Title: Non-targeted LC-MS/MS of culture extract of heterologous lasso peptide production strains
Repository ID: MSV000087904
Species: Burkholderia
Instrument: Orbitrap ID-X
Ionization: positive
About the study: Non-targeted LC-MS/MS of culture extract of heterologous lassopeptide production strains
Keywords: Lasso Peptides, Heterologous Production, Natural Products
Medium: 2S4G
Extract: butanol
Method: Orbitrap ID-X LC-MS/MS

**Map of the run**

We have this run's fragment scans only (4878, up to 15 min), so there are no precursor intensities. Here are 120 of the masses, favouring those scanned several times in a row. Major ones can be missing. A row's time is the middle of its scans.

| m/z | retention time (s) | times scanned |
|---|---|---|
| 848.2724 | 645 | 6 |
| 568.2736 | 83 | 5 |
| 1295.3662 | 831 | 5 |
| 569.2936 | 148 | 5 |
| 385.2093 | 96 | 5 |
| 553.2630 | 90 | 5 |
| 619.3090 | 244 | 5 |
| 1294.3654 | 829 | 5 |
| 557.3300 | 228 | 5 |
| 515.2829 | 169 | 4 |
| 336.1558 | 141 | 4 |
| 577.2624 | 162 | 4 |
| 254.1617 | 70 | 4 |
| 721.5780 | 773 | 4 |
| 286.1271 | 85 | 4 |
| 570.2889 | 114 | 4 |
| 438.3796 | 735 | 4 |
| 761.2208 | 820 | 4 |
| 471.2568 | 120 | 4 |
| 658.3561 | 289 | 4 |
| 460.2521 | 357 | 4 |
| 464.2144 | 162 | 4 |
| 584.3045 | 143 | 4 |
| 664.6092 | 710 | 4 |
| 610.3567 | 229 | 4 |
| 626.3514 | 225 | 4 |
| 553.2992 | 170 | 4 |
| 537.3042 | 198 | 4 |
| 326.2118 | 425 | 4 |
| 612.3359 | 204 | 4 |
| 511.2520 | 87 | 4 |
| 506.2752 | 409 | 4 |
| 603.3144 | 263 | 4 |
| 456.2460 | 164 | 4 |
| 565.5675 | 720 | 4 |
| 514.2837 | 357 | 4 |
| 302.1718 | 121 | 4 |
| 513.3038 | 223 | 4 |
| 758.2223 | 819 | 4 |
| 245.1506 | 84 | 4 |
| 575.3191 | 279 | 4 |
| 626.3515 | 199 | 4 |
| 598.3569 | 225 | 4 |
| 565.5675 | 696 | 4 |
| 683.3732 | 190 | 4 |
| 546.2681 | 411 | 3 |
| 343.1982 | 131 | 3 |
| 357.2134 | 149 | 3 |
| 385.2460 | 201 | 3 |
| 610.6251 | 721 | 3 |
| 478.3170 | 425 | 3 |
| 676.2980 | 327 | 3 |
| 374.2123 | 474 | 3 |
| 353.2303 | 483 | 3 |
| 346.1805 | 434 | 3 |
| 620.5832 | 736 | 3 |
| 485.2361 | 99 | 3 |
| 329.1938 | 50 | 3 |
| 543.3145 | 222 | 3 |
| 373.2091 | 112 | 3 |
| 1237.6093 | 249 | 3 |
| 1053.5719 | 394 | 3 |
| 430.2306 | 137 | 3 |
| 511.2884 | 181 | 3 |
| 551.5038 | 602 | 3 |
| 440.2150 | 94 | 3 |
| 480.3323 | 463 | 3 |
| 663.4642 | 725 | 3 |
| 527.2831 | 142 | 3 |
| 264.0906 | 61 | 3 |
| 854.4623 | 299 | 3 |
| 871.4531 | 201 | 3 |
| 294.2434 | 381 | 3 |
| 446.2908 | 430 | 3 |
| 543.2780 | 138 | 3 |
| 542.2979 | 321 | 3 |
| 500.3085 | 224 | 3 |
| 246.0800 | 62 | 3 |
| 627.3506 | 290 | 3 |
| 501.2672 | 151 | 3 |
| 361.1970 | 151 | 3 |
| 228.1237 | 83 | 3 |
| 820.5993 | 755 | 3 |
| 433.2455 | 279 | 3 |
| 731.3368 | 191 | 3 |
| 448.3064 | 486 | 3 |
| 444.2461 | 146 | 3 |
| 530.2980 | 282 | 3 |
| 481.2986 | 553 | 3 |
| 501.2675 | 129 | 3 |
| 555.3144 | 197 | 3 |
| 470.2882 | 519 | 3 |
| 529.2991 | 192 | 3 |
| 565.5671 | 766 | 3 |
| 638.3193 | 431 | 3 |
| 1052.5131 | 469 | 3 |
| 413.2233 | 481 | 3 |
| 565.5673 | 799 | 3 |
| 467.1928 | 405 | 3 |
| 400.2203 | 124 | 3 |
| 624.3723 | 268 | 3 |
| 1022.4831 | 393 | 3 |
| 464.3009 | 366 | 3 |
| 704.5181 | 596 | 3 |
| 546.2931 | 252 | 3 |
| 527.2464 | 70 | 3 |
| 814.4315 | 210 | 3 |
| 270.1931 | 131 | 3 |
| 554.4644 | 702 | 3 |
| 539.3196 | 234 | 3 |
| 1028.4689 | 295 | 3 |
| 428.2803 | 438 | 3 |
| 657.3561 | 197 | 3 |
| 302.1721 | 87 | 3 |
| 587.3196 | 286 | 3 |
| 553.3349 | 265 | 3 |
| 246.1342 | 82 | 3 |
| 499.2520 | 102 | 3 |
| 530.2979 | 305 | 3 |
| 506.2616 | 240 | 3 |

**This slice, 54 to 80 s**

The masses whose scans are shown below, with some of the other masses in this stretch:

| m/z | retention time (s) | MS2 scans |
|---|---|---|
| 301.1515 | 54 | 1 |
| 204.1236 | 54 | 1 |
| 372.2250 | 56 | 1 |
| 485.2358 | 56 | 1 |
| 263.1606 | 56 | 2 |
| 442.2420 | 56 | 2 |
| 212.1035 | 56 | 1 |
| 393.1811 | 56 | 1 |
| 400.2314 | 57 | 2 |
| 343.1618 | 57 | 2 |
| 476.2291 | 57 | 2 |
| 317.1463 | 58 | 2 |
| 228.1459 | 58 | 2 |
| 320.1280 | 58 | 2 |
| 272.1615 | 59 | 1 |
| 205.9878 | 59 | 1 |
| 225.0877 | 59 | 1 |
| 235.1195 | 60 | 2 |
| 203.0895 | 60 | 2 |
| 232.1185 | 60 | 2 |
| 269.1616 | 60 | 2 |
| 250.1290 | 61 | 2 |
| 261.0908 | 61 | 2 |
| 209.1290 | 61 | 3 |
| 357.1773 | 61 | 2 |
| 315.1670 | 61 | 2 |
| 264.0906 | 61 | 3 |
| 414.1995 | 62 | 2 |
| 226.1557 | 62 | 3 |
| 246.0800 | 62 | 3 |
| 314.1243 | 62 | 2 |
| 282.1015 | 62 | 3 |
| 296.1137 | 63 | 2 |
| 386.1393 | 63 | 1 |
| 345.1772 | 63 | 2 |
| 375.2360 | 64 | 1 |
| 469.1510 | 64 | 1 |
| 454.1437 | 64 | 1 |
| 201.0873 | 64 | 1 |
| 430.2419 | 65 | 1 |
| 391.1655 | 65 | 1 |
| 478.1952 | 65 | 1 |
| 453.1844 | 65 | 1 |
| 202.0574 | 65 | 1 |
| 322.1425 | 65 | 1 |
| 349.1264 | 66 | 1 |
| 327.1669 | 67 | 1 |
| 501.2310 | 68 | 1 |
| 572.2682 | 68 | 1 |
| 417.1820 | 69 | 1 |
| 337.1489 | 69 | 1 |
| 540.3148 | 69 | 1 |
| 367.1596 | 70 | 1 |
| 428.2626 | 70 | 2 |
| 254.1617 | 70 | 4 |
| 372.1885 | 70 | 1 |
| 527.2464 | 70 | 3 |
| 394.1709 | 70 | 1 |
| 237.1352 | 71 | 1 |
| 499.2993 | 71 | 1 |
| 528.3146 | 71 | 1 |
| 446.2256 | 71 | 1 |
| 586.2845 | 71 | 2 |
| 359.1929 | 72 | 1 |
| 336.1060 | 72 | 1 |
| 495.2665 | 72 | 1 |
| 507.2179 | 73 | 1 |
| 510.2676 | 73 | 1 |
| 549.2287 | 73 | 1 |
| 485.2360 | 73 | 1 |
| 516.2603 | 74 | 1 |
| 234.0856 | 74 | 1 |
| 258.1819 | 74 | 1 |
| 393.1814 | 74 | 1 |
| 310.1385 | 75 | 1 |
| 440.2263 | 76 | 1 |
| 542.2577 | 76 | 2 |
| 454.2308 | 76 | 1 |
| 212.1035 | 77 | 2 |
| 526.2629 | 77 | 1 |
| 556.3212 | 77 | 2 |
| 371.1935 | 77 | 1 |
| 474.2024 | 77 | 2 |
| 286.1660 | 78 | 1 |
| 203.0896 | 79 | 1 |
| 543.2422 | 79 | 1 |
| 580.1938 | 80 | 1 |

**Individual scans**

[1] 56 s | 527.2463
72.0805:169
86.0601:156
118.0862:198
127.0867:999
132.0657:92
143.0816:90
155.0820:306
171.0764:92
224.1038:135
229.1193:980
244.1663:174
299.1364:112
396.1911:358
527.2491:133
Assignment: Likely formula C22H34N6O9 ([M+H]+, ion C22H35N6O9+). (p = 0.93).
Structure candidates for C22H34N6O9 [M+H]+, most likely first:
NCC(=O)N1CCCC1C(=O)NC(CO)C(=O)NCC(=O)N1CCCC1C(=O)N1CC(O)CC1C(=O)O (in silico): 0.11
none of these: 0.89
Peak assignments:
m/z 72.0805 C4H10N+
m/z 86.0601 C4H8NO+
m/z 118.0862 C5H12NO2+
m/z 127.0867 C6H11N2O+
m/z 132.0657 C5H10NO3+
m/z 143.0816 C6H11N2O2+
m/z 155.0820 C7H11N2O2+
m/z 171.0764 C7H11N2O3+
m/z 224.1038 C10H14N3O3+
m/z 244.1663 C11H22N3O3+
m/z 396.1911 C20H24N6O3+•
m/z 527.2491 C22H35N6O9+ (precursor)

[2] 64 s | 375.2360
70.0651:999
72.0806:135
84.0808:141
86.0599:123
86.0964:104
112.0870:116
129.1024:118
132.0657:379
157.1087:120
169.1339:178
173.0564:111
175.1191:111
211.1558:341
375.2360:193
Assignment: Best ion formula, uncertain: C15H31N6O5+. (p = 0.51).
Peak assignments:
m/z 70.0651 C4H8N+
m/z 72.0806 C4H10N+
m/z 84.0808 C5H10N+
m/z 86.0599 C4H8NO+
m/z 86.0964 C5H12N+
m/z 112.0870 C5H10N3+
m/z 129.1024 C6H13N2O+
m/z 132.0657 C5H10NO3+
m/z 157.1087 C6H13N4O+
m/z 169.1339 C9H17N2O+
m/z 175.1191 C6H15N4O2+
m/z 211.1558 C10H19N4O+
m/z 375.2360 C15H31N6O5+ (precursor)

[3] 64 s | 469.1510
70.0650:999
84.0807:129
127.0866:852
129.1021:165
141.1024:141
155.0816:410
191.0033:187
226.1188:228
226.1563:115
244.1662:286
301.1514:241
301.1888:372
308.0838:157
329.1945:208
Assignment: Fragments with one fitting formula: 155.0816 C7H11N2O2+, 141.1024 C7H13N2O+, 129.1021 C6H13N2O+, 127.0866 C6H11N2O+, 84.0807 C5H10N+, 70.0650 C4H8N+. Commonly read as 70.0650 (proline immonium), though other structures fit. Candidate ion formulas, none certain: C18H25N6O7S+ 0.09.

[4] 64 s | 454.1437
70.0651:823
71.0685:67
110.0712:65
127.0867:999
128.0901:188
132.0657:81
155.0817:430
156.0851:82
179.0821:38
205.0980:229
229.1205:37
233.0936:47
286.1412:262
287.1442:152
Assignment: Fragments with one fitting formula: 155.0817 C7H11N2O2+, 132.0657 C5H10NO3+, 127.0867 C6H11N2O+, 110.0712 C5H8N3+, 70.0651 C4H8N+. Commonly read as 70.0651 (proline immonium), though other structures fit.

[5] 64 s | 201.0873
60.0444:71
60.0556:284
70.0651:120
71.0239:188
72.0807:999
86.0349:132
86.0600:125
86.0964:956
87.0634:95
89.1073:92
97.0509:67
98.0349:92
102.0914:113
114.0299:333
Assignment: Composition C8H13N2O4+; not identified further. Another ion of the same compound would help confirm this. (p = 0.97).
Peak assignments:
m/z 60.0444 C2H6NO+
m/z 70.0651 C4H8N+
m/z 71.0239 C2H3N2O+
m/z 72.0807 C4H10N+
m/z 86.0600 C4H8NO+
m/z 86.0964 C5H12N+
m/z 102.0914 C5H12NO+ loss of C3HNO3

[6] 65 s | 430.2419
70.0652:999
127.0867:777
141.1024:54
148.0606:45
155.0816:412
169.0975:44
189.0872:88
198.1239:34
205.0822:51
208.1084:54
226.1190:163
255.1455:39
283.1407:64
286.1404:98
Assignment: Best ion formula, uncertain: C17H32N7O6+. (p = 0.59).
Peak assignments:
m/z 70.0652 C4H8N+
m/z 127.0867 C6H11N2O+
m/z 141.1024 C7H13N2O+
m/z 148.0606 C5H10NO4+
m/z 155.0816 C7H11N2O2+
m/z 169.0975 C8H13N2O2+
m/z 189.0872 C7H13N2O4+
m/z 205.0822 C7H13N2O5+
m/z 208.1084 C10H14N3O2+
m/z 226.1190 C10H16N3O3+
m/z 283.1407 C12H19N4O4+
m/z 286.1404 C12H20N3O5+

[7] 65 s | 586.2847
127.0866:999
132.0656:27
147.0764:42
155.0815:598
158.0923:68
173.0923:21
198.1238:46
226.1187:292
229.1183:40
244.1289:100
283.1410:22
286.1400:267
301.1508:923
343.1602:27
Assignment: Composition C24H40N7O10+; not identified further. (p = 0.98).
Peak assignments:
m/z 127.0866 C6H11N2O+
m/z 147.0764 C5H11N2O3+
m/z 155.0815 C7H11N2O2+
m/z 158.0923 C6H12N3O2+
m/z 198.1238 C9H16N3O2+
m/z 226.1187 C10H16N3O3+
m/z 244.1289 C10H18N3O4+
m/z 301.1508 C12H21N4O5+

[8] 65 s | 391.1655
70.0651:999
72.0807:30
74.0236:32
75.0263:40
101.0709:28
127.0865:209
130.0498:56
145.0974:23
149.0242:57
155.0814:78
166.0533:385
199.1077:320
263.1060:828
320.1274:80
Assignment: Likely formula C15H26N4O6S ([M+H]+, ion C15H27N4O6S+). (p = 0.83).
Structure candidates for C15H26N4O6S [M+H]+, most likely first:
CS(=O)CCC(NC(=O)C1CCCN1C(=O)C(N)CCC(N)=O)C(=O)O (in silico): 0.11
CC(NC(=O)CNC(=O)C1CCCN1C(=O)C(N)CCS(C)=O)C(=O)O (in silico): 0.04
none of these: 0.85
Peak assignments:
m/z 70.0651 C4H8N+
m/z 75.0263 C3H7S+
m/z 127.0865 C6H11N2O+
m/z 130.0498 C5H8NO3+
m/z 149.0242 C8H5O3+
m/z 155.0814 C7H11N2O2+
m/z 166.0533 C5H12NO3S+
m/z 199.1077 C9H15N2O3+
m/z 263.1060 C10H19N2O4S+
m/z 320.1274 C12H22N3O5S+ loss of C3H5NO

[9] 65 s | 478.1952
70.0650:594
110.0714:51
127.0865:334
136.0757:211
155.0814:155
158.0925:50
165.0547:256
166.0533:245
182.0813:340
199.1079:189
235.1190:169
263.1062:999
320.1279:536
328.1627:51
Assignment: Fragments with one fitting formula: 155.0814 C7H11N2O2+, 136.0757 C8H10NO+, 127.0865 C6H11N2O+, 110.0714 C5H8N3+, 70.0650 C4H8N+. Commonly read as 136.0757 (tyrosine immonium), 70.0650 (proline immonium), though other structures fit. Candidate ion formulas, none certain: C24H29N3NaO6+ 0.09.

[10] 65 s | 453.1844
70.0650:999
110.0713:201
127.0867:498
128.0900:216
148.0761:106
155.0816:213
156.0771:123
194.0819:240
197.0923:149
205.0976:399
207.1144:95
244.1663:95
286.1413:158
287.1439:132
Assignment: Fragments with one fitting formula: 156.0771 C6H10N3O2+, 155.0816 C7H11N2O2+, 127.0867 C6H11N2O+, 110.0713 C5H8N3+, 70.0650 C4H8N+. Commonly read as 110.0713 (histidine immonium), 70.0650 (proline immonium), though other structures fit.

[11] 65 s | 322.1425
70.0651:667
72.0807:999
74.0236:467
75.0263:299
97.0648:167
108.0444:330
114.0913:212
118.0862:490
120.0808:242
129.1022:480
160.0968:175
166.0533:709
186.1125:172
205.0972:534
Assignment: Fragments with one fitting formula: 160.0968 C7H14NO3+, 129.1022 C6H13N2O+, 120.0808 C8H10N+, 118.0862 C5H12NO2+, 114.0913 C6H12NO+, 108.0444 C6H6NO+, 97.0648 C6H9O+, 74.0236 C2H4NO2+, 72.0807 C4H10N+, 70.0651 C4H8N+. Commonly read as 120.0808 (phenylalanine immonium), 70.0651 (proline immonium), though other structures fit.

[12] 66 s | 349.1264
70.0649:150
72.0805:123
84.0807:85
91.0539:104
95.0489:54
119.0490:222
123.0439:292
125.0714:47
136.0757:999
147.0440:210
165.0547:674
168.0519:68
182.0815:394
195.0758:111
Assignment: Fragments with one fitting formula: 136.0757 C8H10NO+, 123.0439 C7H7O2+, 95.0489 C6H7O+, 91.0539 C7H7+, 84.0807 C5H10N+, 72.0805 C4H10N+, 70.0649 C4H8N+. Commonly read as 136.0757 (tyrosine immonium), 70.0649 (proline immonium), though other structures fit.

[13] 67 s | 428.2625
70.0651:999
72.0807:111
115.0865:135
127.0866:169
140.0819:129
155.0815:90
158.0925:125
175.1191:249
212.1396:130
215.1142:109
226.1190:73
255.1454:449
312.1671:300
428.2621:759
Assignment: Likely formula C18H33N7O5 ([M+H]+, ion C18H34N7O5+). (p = 0.95).
Structure candidates for C18H33N7O5 [M+H]+, most likely first:
CC(C)C(N)C(=O)NCC(=O)N1CCCC1C(=O)NC(CCCNC(=N)N)C(=O)O (in silico): 0.11
none of these: 0.89
Peak assignments:
m/z 70.0651 C4H8N+
m/z 72.0807 C4H10N+
m/z 115.0865 C5H11N2O+
m/z 127.0866 C6H11N2O+
m/z 140.0819 C6H10N3O+
m/z 155.0815 C7H11N2O2+
m/z 158.0925 C6H12N3O2+
m/z 175.1191 C6H15N4O2+
m/z 212.1396 C10H18N3O2+
m/z 215.1142 C8H15N4O3+
m/z 226.1190 C10H16N3O3+
m/z 255.1454 C11H19N4O3+
m/z 312.1671 C13H22N5O4+
m/z 428.2621 C18H34N7O5+ (precursor)

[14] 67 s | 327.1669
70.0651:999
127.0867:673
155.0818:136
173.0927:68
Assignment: Likely formula C14H22N4O5 ([M+H]+, ion C14H23N4O5+). (p = 0.99).
Structure candidates for C14H22N4O5 [M+H]+, most likely first:
NCC(=O)N1CCCC1C(=O)N1CCCC1C(=O)NCC(=O)O (in silico): 0.15
none of these: 0.85
Peak assignments:
m/z 70.0651 C4H8N+
m/z 127.0867 C6H11N2O+
m/z 155.0818 C7H11N2O2+
m/z 173.0927 C7H13N2O3+

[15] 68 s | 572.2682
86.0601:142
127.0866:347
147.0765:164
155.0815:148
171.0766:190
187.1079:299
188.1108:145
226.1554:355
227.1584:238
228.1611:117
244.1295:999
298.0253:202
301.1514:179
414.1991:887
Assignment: Fragments with one fitting formula: 171.0766 C7H11N2O3+, 155.0815 C7H11N2O2+, 147.0765 C5H11N2O3+, 127.0866 C6H11N2O+, 86.0601 C4H8NO+.

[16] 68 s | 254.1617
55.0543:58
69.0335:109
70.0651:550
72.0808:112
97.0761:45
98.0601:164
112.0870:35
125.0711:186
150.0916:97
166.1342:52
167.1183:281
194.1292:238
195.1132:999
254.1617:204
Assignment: Composition C11H20N5O2+; not identified further. (p = 1.00). Class: Carboxylic acids and derivatives.
Peak assignments:
m/z 55.0543 C4H7+
m/z 69.0335 C4H5O+
m/z 70.0651 C4H8N+
m/z 72.0808 C4H10N+
m/z 97.0761 C5H9N2+
m/z 98.0601 C5H8NO+
m/z 125.0711 C6H9N2O+
m/z 150.0916 C9H12NO+
m/z 166.1342 C9H16N3+ loss of C2H4N2O2
m/z 167.1183 C9H15N2O+ loss of C2H5N3O
m/z 194.1292 C10H16N3O+ loss of CH4N2O
m/z 195.1132 C10H15N2O2+ loss of CH5N3
m/z 254.1617 C11H20N5O2+ (precursor)

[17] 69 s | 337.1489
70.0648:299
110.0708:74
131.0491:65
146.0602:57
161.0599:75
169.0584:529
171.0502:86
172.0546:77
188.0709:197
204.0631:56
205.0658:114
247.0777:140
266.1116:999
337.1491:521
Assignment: Likely formula C13H22N4O5 ([M+Na]+, ion C13H22N4NaO5+). Another ion of the same compound would help confirm this. (p = 0.93).
Peak assignments:
m/z 70.0648 C4H8N+
m/z 110.0708 C5H8N3+
m/z 131.0491 C9H7O+
m/z 146.0602 C9H8NO+
m/z 161.0599 C10H9O2+
m/z 169.0584 C5H10N2NaO3+
m/z 188.0709 C11H10NO2+
m/z 204.0631 C9H11NNaO3+
m/z 266.1116 C10H17N3NaO4+ loss of C3H5NO
m/z 337.1491 C13H22N4NaO5+ (precursor)

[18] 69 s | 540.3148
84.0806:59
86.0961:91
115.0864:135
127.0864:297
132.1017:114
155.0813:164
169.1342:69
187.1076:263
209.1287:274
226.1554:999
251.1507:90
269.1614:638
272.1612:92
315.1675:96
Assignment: Best ion formula, uncertain: C24H42N7O7+. Another ion of the same compound would help confirm this. (p = 0.89).
Peak assignments:
m/z 84.0806 C5H10N+
m/z 86.0961 C5H12N+
m/z 115.0864 C5H11N2O+
m/z 127.0864 C6H11N2O+
m/z 132.1017 C6H14NO2+
m/z 155.0813 C7H11N2O2+
m/z 169.1342 C9H17N2O+
m/z 187.1076 C8H15N2O3+
m/z 209.1287 C11H17N2O2+
m/z 226.1554 C11H20N3O2+
m/z 251.1507 C12H19N4O2+
m/z 269.1614 C12H21N4O3+

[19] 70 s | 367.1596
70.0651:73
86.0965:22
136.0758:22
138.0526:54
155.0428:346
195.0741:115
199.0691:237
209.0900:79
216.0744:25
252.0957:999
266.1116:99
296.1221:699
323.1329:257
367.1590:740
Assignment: Likely formula C14H24N4O6 ([M+Na]+, ion C14H24N4NaO6+). (p = 0.96).
Structure candidates for C14H24N4O6 [M+Na]+, most likely first:
CC(NC(=O)C1CCCN1C(=O)C(NC(=O)CN)C(C)O)C(=O)O (in silico): 0.08
CC(NC(=O)C1CCCN1C(=O)CNC(=O)C(N)C(C)O)C(=O)O (in silico): 0.05
none of these: 0.87
Peak assignments:
m/z 70.0651 C4H8N+
m/z 138.0526 C5H9NNaO2+
m/z 155.0428 C4H8N2NaO3+
m/z 195.0741 C7H12N2NaO3+
m/z 199.0691 C6H12N2NaO4+
m/z 209.0900 C8H14N2NaO3+
m/z 252.0957 C9H15N3NaO4+
m/z 266.1116 C10H17N3NaO4+
m/z 296.1221 C11H19N3NaO5+ loss of C3H5NO
m/z 323.1329 C12H20N4NaO5+ loss of C2H4O
m/z 367.1590 C14H24N4NaO6+ (precursor)

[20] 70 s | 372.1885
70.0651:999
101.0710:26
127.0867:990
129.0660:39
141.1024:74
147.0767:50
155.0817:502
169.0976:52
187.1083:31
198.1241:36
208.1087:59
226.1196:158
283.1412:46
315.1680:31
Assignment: Likely formula C15H25N5O6 ([M+H]+, ion C15H26N5O6+). (p = 1.00). Class: Polypeptides.
Structure candidates for C15H25N5O6 [M+H]+, most likely first:
CC(NC(=O)CNC(=O)C(C)NC(=O)C1CCCN1C(=O)CN)C(=O)O: 0.47
none of these: 0.53
Peak assignments:
m/z 70.0651 C4H8N+
m/z 127.0867 C6H11N2O+
m/z 141.1024 C7H13N2O+
m/z 147.0767 C5H11N2O3+
m/z 155.0817 C7H11N2O2+
m/z 169.0976 C8H13N2O2+
m/z 208.1087 C10H14N3O2+
m/z 226.1196 C10H16N3O3+

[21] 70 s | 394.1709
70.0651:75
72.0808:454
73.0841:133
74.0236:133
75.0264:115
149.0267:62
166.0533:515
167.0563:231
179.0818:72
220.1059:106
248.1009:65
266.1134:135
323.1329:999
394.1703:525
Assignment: Appears at about the same time as scan 20, and together they fit one molecule, C15H25N5O6, as [M+H]+ there and [M+Na]+ here. So this ion is probably C15H25N5NaO6+.
Peak assignments:
m/z 70.0651 C4H8N+
m/z 72.0808 C4H10N+
m/z 74.0236 C2H4NO2+
m/z 166.0533 C11H6N2+•
m/z 179.0818 C9H11N2O2+
m/z 220.1059 C9H15N3NaO2+
m/z 248.1009 C10H15N3NaO3+
m/z 266.1134 C12H16N3O4+
m/z 323.1329 C12H20N4NaO5+ loss of C3H5NO
m/z 394.1703 C15H25N5NaO6+ (precursor)

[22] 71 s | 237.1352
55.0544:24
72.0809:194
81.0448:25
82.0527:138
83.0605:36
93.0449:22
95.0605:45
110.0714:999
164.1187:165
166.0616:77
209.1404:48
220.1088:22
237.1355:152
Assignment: Composition C11H17N4O2+; not identified further. (p = 1.00). Class: Carboxylic acids and derivatives.
Peak assignments:
m/z 72.0809 C4H10N+
m/z 95.0605 C5H7N2+
m/z 110.0714 C5H8N3+
m/z 164.1187 C9H14N3+ loss of C2H3NO2
m/z 166.0616 C7H8N3O2+ loss of C4H9N
m/z 209.1404 C10H17N4O+ loss of CO
m/z 237.1355 C11H17N4O2+ (precursor)

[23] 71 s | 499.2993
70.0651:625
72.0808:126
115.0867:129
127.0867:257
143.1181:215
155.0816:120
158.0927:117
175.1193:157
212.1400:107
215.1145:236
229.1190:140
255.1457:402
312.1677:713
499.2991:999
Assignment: Likely formula C21H38N8O6 ([M+H]+, ion C21H39N8O6+). (p = 1.00). Class: Polypeptides.
Peak assignments:
m/z 70.0651 C4H8N+
m/z 72.0808 C4H10N+
m/z 115.0867 C5H11N2O+
m/z 127.0867 C6H11N2O+
m/z 143.1181 C7H15N2O+
m/z 155.0816 C7H11N2O2+
m/z 158.0927 C6H12N3O2+
m/z 175.1193 C6H15N4O2+
m/z 212.1400 C10H18N3O2+
m/z 215.1145 C8H15N4O3+
m/z 255.1457 C11H19N4O3+
m/z 312.1677 C13H22N5O4+
m/z 499.2991 C21H39N8O6+ (precursor)

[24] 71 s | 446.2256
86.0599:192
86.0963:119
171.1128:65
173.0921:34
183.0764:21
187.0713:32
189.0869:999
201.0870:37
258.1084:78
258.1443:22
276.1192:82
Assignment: Likely formula C18H31N5O8 ([M+H]+, ion C18H32N5O8+). (p = 1.00).
Peak assignments:
m/z 86.0599 C4H8NO+
m/z 86.0963 C5H12N+
m/z 171.1128 C8H15N2O2+
m/z 189.0869 C7H13N2O4+
m/z 258.1084 C10H16N3O5+
m/z 276.1192 C10H18N3O6+

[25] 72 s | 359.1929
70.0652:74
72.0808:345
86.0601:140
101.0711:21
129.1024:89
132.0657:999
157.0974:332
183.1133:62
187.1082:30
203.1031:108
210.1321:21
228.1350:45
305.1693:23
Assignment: Likely formula C15H26N4O6 ([M+H]+, ion C15H27N4O6+). (p = 1.00).
Peak assignments:
m/z 70.0652 C4H8N+
m/z 72.0808 C4H10N+
m/z 86.0601 C4H8NO+
m/z 129.1024 C6H13N2O+
m/z 132.0657 C5H10NO3+
m/z 157.0974 C7H13N2O2+
m/z 183.1133 C9H15N2O2+
m/z 203.1031 C8H15N2O4+
m/z 228.1350 C10H18N3O3+

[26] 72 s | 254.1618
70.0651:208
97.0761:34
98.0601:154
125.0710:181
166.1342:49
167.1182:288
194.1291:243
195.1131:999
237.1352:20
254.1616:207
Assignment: Tentatively Verpacamide A, NC(N)=NCCCC1NC(=O)C2CCCN2C1=O or a related isomer (C11H19N5O2, [M+H]+). (p = 0.60).
Peak assignments:
m/z 70.0651 C4H8N+
m/z 98.0601 C5H8NO+
m/z 125.0710 C6H9N2O+
m/z 166.1342 C9H16N3+ loss of C2H4N2O2
m/z 167.1182 C9H15N2O+ loss of C2H5N3O
m/z 194.1291 C10H16N3O+ loss of CH4N2O
m/z 195.1131 C10H15N2O2+ loss of CH5N3
m/z 254.1616 C11H20N5O2+ (precursor)

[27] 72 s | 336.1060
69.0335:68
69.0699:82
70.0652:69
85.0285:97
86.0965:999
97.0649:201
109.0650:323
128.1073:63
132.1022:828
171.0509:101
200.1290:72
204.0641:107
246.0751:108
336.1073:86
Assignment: Likely formula C14H19NO7 ([M+Na]+, ion C14H19NNaO7+). Another ion of the same compound would help confirm this. (p = 0.78).
Peak assignments:
m/z 69.0335 C4H5O+
m/z 69.0699 C5H9+
m/z 70.0652 C4H8N+
m/z 85.0285 C4H5O2+
m/z 86.0965 C5H12N+
m/z 97.0649 C6H9O+
m/z 109.0650 C7H9O+
m/z 128.1073 C7H14NO+
m/z 132.1022 C6H14NO2+
m/z 171.0509 C4H11O7+
m/z 200.1290 C10H18NO3+
m/z 204.0641 C9H11NNaO3+
m/z 336.1073 C14H19NNaO7+ (precursor)

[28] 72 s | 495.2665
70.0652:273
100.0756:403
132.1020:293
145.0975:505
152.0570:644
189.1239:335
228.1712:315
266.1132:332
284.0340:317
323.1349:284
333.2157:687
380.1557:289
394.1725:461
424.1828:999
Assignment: Likely formula C20H38N4O10 ([M+H]+, ion C20H39N4O10+). (p = 0.89). Class: Carboxylic acids and derivatives. A better scan would help confirm this.
Peak assignments:
m/z 70.0652 C4H8N+
m/z 100.0756 C5H10NO+
m/z 132.1020 C6H14NO2+
m/z 145.0975 C6H13N2O2+
m/z 189.1239 C8H17N2O3+
m/z 228.1712 C11H22N3O2+
m/z 266.1132 C12H16N3O4+
m/z 323.1349 C13H23O9+
m/z 380.1557 C15H26NO10+
m/z 394.1725 C16H28NO10+

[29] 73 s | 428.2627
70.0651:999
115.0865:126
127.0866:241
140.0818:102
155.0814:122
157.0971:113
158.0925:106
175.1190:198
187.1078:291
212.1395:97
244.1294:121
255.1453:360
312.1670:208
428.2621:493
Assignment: Likely formula C18H33N7O5 ([M+H]+, ion C18H34N7O5+). (p = 0.94).
Structure candidates for C18H33N7O5 [M+H]+, most likely first:
CC(C)C(N)C(=O)NCC(=O)N1CCCC1C(=O)NC(CCCNC(=N)N)C(=O)O (in silico): 0.11
none of these: 0.89
Peak assignments:
m/z 70.0651 C4H8N+
m/z 115.0865 C5H11N2O+
m/z 127.0866 C6H11N2O+
m/z 140.0818 C6H10N3O+
m/z 155.0814 C7H11N2O2+
m/z 157.0971 C7H13N2O2+
m/z 158.0925 C6H12N3O2+
m/z 175.1190 C6H15N4O2+
m/z 187.1078 C8H15N2O3+
m/z 212.1395 C10H18N3O2+
m/z 244.1294 C10H18N3O4+
m/z 255.1453 C11H19N4O3+
m/z 312.1670 C13H22N5O4+
m/z 428.2621 C18H34N7O5+ (precursor)

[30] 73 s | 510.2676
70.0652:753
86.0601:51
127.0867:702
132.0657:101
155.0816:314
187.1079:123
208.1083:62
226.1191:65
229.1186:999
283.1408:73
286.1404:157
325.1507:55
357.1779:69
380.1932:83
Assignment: Likely formula C22H35N7O7 ([M+H]+, ion C22H36N7O7+). A better scan would help confirm this. (p = 0.90).
Peak assignments:
m/z 70.0652 C4H8N+
m/z 86.0601 C4H8NO+
m/z 127.0867 C6H11N2O+
m/z 132.0657 C5H10NO3+
m/z 155.0816 C7H11N2O2+
m/z 187.1079 C8H15N2O3+
m/z 208.1083 C10H14N3O2+
m/z 226.1191 C10H16N3O3+
m/z 229.1186 C10H17N2O4+
m/z 283.1408 C12H19N4O4+
m/z 325.1507 C14H21N4O5+
m/z 357.1779 C15H25N4O6+
m/z 380.1932 C17H26N5O5+

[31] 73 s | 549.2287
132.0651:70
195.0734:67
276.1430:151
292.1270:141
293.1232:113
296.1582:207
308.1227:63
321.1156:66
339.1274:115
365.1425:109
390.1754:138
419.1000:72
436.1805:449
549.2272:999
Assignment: This mass peaks at the same time as that of scan 1, and together they fit one molecule, C22H34N6O9, as [M+H]+ there and [M+Na]+ here. So this ion is probably C22H34N6NaO9+.
Peak assignments:
m/z 132.0651 C5H10NO3+
m/z 292.1270 C12H19N3NaO4+
m/z 296.1582 C12H23N3NaO4+
m/z 436.1805 C17H27N5NaO7+
m/z 549.2272 C22H34N6NaO9+ (precursor)

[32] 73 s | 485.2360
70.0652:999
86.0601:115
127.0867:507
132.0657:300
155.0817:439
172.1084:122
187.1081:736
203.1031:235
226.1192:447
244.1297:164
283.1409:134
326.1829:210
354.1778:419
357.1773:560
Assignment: Likely formula C20H32N6O8 ([M+H]+, ion C20H33N6O8+). (p = 0.93).
Peak assignments:
m/z 70.0652 C4H8N+
m/z 86.0601 C4H8NO+
m/z 127.0867 C6H11N2O+
m/z 132.0657 C5H10NO3+
m/z 155.0817 C7H11N2O2+
m/z 172.1084 C7H14N3O2+
m/z 187.1081 C8H15N2O3+
m/z 203.1031 C8H15N2O4+
m/z 226.1192 C10H16N3O3+
m/z 244.1297 C10H18N3O4+
m/z 283.1409 C12H19N4O4+
m/z 326.1829 C14H24N5O4+
m/z 354.1778 C15H24N5O5+
m/z 357.1773 C15H25N4O6+

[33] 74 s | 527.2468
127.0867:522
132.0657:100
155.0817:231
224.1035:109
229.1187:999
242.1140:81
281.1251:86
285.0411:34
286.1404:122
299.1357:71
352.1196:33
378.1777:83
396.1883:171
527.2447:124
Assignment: Likely formula C22H34N6O9 ([M+H]+, ion C22H35N6O9+). (p = 0.95). Class: Polypeptides.
Structure candidates for C22H34N6O9 [M+H]+, most likely first:
NCC(=O)N1CCCC1C(=O)NC(CO)C(=O)NCC(=O)N1CCCC1C(=O)N1CC(O)CC1C(=O)O (in silico): 0.11
none of these: 0.89
Peak assignments:
m/z 127.0867 C6H11N2O+
m/z 132.0657 C5H10NO3+
m/z 155.0817 C7H11N2O2+
m/z 224.1035 C10H14N3O3+
m/z 229.1187 C10H17N2O4+
m/z 242.1140 C10H16N3O4+
m/z 281.1251 C12H17N4O4+
m/z 286.1404 C12H20N3O5+
m/z 299.1357 C12H19N4O5+
m/z 396.1883 C17H26N5O6+
m/z 527.2447 C22H35N6O9+ (precursor)

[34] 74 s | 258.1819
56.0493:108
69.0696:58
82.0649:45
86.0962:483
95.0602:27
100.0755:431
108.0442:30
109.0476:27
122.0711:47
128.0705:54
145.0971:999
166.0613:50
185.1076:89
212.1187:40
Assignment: Likely formula C12H23N3O3 ([M+H]+, ion C12H24N3O3+). (p = 0.96). Class: Carboxylic acids and derivatives.
Peak assignments:
m/z 56.0493 C3H6N+
m/z 69.0696 C5H9+
m/z 82.0649 C5H8N+
m/z 86.0962 C5H12N+
m/z 100.0755 C5H10NO+
m/z 122.0711 C6H8N3+
m/z 128.0705 C6H10NO2+
m/z 145.0971 C6H13N2O2+

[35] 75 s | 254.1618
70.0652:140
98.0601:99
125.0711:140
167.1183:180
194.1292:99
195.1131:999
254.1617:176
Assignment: Composition C11H20N5O2+; not identified further. (p = 1.00).
Peak assignments:
m/z 70.0652 C4H8N+
m/z 98.0601 C5H8NO+
m/z 125.0711 C6H9N2O+
m/z 167.1183 C9H15N2O+ loss of C2H5N3O
m/z 194.1292 C10H16N3O+ loss of CH4N2O
m/z 195.1131 C10H15N2O2+ loss of CH5N3
m/z 254.1617 C11H20N5O2+ (precursor)

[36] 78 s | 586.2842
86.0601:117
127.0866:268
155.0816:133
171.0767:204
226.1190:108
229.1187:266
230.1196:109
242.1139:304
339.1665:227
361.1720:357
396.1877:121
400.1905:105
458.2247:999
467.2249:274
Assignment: Best ion formula, uncertain: C24H40N7O10+. Another ion of the same compound would help confirm this. (p = 0.89).
Peak assignments:
m/z 86.0601 C4H8NO+
m/z 127.0866 C6H11N2O+
m/z 155.0816 C7H11N2O2+
m/z 171.0767 C7H11N2O3+
m/z 226.1190 C10H16N3O3+
m/z 229.1187 C10H17N2O4+
m/z 242.1139 C10H16N3O4+
m/z 361.1720 C14H25N4O7+
m/z 458.2247 C19H32N5O8+
m/z 467.2249 C20H31N6O7+

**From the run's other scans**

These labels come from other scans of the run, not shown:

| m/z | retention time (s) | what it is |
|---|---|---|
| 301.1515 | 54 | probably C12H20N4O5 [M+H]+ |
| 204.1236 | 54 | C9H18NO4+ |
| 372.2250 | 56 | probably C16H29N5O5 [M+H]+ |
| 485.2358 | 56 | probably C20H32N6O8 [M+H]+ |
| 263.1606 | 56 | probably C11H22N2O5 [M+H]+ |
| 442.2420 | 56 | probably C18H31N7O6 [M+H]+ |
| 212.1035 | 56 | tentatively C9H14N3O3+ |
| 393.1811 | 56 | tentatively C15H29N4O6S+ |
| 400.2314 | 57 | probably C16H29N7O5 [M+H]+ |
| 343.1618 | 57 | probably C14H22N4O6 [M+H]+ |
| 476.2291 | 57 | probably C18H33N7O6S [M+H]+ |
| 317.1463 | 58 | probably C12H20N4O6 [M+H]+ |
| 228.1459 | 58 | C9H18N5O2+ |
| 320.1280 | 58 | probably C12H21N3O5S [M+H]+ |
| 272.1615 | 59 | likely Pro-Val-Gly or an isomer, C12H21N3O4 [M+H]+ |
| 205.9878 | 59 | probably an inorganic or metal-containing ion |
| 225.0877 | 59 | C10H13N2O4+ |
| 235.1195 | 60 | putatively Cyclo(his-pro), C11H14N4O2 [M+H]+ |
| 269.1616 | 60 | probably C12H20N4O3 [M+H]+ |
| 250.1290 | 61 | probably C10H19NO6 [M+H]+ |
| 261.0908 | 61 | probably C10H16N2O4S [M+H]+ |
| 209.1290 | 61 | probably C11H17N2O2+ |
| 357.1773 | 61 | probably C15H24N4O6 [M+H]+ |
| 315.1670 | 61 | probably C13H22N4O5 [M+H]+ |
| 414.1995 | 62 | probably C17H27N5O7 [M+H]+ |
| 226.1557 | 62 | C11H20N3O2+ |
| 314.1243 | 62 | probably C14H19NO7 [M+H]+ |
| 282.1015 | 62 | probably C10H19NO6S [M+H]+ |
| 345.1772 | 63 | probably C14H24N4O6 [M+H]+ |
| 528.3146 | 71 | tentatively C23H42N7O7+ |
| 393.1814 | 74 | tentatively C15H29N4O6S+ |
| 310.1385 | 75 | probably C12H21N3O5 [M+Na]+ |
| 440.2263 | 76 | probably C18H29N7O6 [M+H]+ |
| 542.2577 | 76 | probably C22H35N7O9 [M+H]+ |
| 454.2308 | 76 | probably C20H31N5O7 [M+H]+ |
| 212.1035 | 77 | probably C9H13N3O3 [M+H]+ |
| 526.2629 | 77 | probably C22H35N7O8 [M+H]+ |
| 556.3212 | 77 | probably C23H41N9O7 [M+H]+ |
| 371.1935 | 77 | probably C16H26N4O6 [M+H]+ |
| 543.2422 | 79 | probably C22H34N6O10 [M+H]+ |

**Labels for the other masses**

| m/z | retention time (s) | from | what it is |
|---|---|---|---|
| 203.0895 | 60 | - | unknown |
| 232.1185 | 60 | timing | probably [M+H-H2O]+ of the molecule that gives 250.1290 (C10H19NO6) |
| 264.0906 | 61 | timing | probably [M+H-H2O]+ of the molecule that gives 282.1015 (C10H19NO6S) |
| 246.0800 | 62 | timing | probably [M+H-2H2O]+ of the molecule that gives 282.1015 (C10H19NO6S) |
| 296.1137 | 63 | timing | probably [M+H-H2O]+ of the molecule that gives 314.1243 (C14H19NO7) |
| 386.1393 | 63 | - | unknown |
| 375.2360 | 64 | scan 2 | tentatively C15H31N6O5+ |
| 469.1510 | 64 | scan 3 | unknown |
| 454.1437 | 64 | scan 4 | unknown |
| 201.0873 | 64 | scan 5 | probably C8H13N2O4+ |
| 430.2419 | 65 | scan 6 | tentatively C17H32N7O6+ |
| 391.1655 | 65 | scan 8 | probably C15H26N4O6S [M+H]+ |
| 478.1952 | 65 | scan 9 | unknown |
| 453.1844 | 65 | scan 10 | unknown |
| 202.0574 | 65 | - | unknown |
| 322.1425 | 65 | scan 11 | unknown |
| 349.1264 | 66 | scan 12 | unknown |
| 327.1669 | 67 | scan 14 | probably C14H22N4O5 [M+H]+ |
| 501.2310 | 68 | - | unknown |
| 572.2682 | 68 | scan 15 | unknown |
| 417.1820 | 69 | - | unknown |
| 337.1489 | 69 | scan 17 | probably C13H22N4O5 [M+Na]+ |
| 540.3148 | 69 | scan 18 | tentatively C24H42N7O7+ |
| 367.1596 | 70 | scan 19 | probably C14H24N4O6 [M+Na]+ |
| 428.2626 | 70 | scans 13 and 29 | probably C18H33N7O5 [M+H]+ |
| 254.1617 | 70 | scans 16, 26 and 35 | tentatively Verpacamide A or an isomer, C11H19N5O2 [M+H]+ |
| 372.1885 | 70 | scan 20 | probably C15H25N5O6 [M+H]+ |
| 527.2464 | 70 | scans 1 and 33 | probably C22H34N6O9 [M+H]+ |
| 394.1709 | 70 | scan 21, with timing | probably [M+Na]+ of the molecule that gives 372.1885 (C15H25N5O6) |
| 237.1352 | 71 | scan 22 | C11H17N4O2+ |
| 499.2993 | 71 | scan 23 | probably C21H38N8O6 [M+H]+ |
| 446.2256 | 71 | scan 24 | probably C18H31N5O8 [M+H]+ |
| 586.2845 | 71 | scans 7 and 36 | C24H40N7O10+ |
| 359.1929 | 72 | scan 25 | probably C15H26N4O6 [M+H]+ |
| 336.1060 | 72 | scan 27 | probably C14H19NO7 [M+Na]+ |
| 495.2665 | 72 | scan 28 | probably C20H38N4O10 [M+H]+ |
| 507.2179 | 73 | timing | probably [M+Na]+ of the molecule that gives 485.2360 (C20H32N6O8) |
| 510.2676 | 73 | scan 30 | probably C22H35N7O7 [M+H]+ |
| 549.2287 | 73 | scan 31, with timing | probably [M+Na]+ of the molecule that gives 527.2464 (C22H34N6O9) |
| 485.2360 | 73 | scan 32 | probably C20H32N6O8 [M+H]+ |
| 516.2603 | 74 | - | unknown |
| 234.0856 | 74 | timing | probably [M+Na]+ of the molecule that gives 212.1035 (C9H13N3O3) |
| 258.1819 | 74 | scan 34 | probably C12H23N3O3 [M+H]+ |
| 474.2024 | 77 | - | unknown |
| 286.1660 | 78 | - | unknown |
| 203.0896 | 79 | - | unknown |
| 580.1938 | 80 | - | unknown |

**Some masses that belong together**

- At 61 s, 2 masses probably come from one molecule, C10H19NO6: 250.1290 [M+H]+ and 232.1185 [M+H-H2O]+.
- At 62 s, 2 masses probably come from one molecule, C14H19NO7: 314.1243 [M+H]+ and 296.1137 [M+H-H2O]+.
- At 62 s, 3 masses probably come from one molecule, C10H19NO6S: 282.1015 [M+H]+, 264.0906 [M+H-H2O]+ and 246.0800 [M+H-2H2O]+.
- At 70 s, 2 masses probably come from one molecule, C15H25N5O6: 372.1885 [M+H]+ and 394.1709 [M+Na]+.
- At 70 s, 2 masses probably come from one molecule, C22H34N6O9: 527.2464 [M+H]+ and 549.2287 [M+Na]+.
- At 73 s, 2 masses probably come from one molecule, C20H32N6O8: 485.2360 [M+H]+ and 507.2179 [M+Na]+.
- At 77 s, 2 masses probably come from one molecule, C9H13N3O3: 212.1035 [M+H]+ and 234.0856 [M+Na]+.